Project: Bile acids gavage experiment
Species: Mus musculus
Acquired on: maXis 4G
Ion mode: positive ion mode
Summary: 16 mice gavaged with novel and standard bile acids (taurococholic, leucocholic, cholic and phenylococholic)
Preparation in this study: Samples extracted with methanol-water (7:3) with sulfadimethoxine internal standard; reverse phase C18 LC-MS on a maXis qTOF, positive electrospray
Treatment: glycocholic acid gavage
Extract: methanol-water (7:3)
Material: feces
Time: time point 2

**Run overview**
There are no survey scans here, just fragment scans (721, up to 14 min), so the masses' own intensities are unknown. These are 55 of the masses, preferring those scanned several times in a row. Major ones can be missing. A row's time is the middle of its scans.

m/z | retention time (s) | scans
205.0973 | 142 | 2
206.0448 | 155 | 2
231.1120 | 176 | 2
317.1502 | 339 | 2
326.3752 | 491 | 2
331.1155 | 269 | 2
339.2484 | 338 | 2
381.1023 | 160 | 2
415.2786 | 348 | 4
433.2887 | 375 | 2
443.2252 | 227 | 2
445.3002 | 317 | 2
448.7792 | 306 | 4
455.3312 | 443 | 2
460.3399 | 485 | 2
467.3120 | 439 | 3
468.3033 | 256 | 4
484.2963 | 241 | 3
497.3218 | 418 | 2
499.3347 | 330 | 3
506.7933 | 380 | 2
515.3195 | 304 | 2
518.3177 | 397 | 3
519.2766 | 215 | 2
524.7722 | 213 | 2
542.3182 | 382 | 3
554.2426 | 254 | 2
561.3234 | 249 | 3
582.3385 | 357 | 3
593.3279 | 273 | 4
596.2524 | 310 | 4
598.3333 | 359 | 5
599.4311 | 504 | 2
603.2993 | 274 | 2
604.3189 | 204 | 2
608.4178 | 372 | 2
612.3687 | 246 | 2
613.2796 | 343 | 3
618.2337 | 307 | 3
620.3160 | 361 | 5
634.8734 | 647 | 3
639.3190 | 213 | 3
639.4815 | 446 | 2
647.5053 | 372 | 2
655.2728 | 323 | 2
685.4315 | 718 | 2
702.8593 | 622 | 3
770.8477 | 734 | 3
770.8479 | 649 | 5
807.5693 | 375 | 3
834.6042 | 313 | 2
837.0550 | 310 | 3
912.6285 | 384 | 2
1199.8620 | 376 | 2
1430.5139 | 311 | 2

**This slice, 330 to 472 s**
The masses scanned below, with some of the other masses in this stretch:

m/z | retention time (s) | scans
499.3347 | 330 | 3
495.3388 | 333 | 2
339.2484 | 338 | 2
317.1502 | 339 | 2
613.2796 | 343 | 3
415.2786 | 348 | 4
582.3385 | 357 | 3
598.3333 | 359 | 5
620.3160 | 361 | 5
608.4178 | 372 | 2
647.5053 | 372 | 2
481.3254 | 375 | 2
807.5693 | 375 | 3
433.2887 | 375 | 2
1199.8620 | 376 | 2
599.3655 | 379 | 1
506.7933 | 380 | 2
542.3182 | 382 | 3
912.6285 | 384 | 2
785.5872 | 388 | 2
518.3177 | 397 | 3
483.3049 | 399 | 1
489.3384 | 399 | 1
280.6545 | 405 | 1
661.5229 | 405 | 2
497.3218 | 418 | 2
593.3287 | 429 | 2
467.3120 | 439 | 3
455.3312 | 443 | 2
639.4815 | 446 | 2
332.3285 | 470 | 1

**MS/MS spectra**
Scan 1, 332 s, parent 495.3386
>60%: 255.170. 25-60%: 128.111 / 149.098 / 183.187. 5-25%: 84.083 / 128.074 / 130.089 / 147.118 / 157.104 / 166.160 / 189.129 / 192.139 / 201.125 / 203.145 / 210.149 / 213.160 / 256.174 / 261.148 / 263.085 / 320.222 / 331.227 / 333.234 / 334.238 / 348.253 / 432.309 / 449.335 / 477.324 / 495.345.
Tentative composition C27H47N2O6+.
Peak assignments: 166.160 C11H20N+; 183.187 C11H23N2+; 189.129 C13H17O+; 192.139 C12H18NO+; 201.125 C9H17N2O3+; 203.145 C14H19O+; 210.149 C12H20NO2+; 213.160 C11H21N2O2+; 255.170 C13H23N2O3+; 261.148 C16H21O3+; 320.222 C19H30NO3+; 331.227 C21H31O3+; 334.238 C20H32NO3+; 348.253 C21H34NO3+; 432.309 C26H42NO4+ loss of CH5NO2; 449.335 C26H45N2O4+ loss of CH2O2; 495.345 C27H47N2O6+ precursor

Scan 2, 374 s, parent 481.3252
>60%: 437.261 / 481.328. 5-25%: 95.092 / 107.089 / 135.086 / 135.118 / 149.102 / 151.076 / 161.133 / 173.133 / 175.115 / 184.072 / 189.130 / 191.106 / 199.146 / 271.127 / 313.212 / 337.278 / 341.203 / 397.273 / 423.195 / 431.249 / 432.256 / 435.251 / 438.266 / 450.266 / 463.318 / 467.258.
By mass alone: 173.133 C13H17+, 161.133 C12H17+, 135.118 C10H15+. Formula: undetermined. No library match.

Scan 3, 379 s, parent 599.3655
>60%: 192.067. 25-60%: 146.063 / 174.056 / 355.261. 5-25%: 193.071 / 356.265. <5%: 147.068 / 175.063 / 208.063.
C34H51N2O7+; most likely C34H47NO7 as [M+NH4]+. No structure assigned.
Peak assignments: 174.056 C10H8NO2+; 192.067 C10H10NO3+; 355.261 C19H35N2O4+
Chance of each structure for C34H47NO7 [M+NH4]+: 0.15 CC(CCC(=O)O)C1CCC2C3C(O)CC4CC(OC(=O)CC5C(=O)Nc6ccccc65)CCC4(C)C3CC(O)C12C (in silico); 0.85 not listed

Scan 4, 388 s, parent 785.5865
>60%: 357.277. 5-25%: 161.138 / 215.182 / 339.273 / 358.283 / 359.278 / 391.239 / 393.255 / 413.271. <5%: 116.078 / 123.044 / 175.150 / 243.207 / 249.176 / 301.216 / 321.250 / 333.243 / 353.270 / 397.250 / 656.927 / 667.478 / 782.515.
The ion is C48H81O8+. Class: Steroids and steroid derivatives.
Peak assignments: 175.150 C13H19+; 301.216 C20H29O2+; 333.243 C21H33O3+; 357.277 C24H37O2+; 359.278 C20H39O5+; 397.250 C29H33O+; 413.271 C26H37O4+
Chance of each structure for C24H40O4 [2M+H]+: 0.20 ChenoDeoxyCholic acid, CC(CCC(=O)O)C1CCC2C3C(O)CC4CC(O)CCC4(C)C3CCC12C; 0.09 CC(CCC(=O)O)C1CCC2C3CCC4CC(O)CCC4(C)C3C(O)CC12C; 0.09 Deoxycholic acid, CC(CCC(=O)O)C1CCC2C3CCC4CC(O)CCC4(C)C3CC(O)C12C; 0.08 Hyodeoxycholic acid, CC(CCC(=O)O)C1CCC2C3CC(O)C4CC(O)CCC4(C)C3CCC12C; 0.04 3beta,4beta-Dihydroxy-5beta-cholan-24-oic acid, CC(CCC(=O)O)C1CCC2C3CCC4C(O)C(O)CCC4(C)C3CCC12C; 0.50 not listed

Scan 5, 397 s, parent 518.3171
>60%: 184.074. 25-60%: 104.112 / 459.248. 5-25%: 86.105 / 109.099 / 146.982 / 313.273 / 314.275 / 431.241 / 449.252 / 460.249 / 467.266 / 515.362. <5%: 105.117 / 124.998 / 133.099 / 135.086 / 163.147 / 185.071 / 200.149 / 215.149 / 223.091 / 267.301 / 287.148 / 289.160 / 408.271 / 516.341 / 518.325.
The ion is C24H50NNaO7P+.
Peak assignments: 146.982 C2H5NaO4P+; 313.273 C19H37O3+; 459.248 C21H41NaO7P+ loss of C3H9N; 518.325 C24H50NNaO7P+ precursor

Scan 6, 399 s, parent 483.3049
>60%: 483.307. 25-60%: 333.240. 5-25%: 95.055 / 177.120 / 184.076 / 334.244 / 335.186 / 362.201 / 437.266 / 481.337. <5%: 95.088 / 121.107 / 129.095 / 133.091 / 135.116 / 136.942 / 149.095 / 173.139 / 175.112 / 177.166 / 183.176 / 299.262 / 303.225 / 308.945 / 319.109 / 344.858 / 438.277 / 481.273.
Tentative composition C28H44NaO5+. Another ion of the same compound would help confirm this.

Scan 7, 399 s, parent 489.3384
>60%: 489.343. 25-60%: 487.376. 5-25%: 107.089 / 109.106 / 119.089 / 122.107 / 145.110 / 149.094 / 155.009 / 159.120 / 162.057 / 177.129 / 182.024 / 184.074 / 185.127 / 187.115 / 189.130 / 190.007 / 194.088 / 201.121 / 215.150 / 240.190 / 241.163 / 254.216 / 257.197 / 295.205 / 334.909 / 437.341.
Tentative composition C24H50NaO8+. Another ion of the same compound would help confirm this.

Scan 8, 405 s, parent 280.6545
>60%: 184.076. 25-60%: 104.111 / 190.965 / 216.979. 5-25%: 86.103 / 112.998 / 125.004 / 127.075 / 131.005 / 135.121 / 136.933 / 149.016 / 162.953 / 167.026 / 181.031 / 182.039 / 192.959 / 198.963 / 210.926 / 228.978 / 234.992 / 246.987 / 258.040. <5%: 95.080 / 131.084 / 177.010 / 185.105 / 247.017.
Reads as inorganic or metal-containing ion. This scan alone may not settle the call.

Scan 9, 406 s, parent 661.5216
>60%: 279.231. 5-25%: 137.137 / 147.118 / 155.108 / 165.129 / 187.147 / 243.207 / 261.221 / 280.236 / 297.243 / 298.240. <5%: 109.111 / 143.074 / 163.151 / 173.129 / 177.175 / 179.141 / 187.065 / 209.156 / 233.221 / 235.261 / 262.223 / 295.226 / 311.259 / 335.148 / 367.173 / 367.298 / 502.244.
By mass alone: 155.108 C9H15O2+, 147.118 C11H15+. Formula: undetermined. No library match.

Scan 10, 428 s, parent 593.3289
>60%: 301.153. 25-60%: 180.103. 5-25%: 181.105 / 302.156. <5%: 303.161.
The ion is C33H45N4O6+.
Peak assignments: 180.103 C10H14NO2+

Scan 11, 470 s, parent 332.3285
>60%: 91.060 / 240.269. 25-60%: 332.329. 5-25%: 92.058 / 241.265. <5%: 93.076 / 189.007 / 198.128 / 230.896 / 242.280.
[M]+ of C23H42N: Benzyl-dimethyl-tetradecylammonium, CCCCCCCCCCCCCC[N+](C)(C)Cc1ccccc1, or an isomer much like it. Class: Benzene and substituted derivatives.
Peak assignments: 240.269 C16H34N+ loss of C7H8; 332.329 C23H42N+ precursor

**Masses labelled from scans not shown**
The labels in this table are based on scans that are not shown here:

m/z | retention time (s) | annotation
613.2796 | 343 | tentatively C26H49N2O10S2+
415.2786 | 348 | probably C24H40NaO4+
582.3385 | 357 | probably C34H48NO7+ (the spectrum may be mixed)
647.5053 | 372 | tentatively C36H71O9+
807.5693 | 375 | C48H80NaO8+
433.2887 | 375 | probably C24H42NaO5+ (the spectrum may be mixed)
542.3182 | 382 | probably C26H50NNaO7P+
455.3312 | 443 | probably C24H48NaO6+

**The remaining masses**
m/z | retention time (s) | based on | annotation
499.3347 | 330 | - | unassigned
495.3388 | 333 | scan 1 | tentatively C27H47N2O6+
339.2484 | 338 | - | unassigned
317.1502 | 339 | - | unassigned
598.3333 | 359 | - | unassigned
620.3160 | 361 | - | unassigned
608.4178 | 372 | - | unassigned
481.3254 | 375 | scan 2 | unassigned
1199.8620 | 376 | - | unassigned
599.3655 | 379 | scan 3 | probably C34H47NO7 [M+NH4]+
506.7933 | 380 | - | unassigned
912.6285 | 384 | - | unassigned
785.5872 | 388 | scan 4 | C48H81O8+
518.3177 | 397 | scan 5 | C24H50NNaO7P+
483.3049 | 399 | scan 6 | tentatively C28H44NaO5+
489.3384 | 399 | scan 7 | tentatively C24H50NaO8+
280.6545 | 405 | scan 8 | probably an inorganic or metal-containing ion
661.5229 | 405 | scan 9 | unassigned
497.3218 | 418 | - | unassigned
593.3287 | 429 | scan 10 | C33H45N4O6+
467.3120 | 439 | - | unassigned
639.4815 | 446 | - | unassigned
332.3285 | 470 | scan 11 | Benzyl-dimethyl-tetradecylammonium or an isomer, C23H42N [M]+, usually a lab contaminant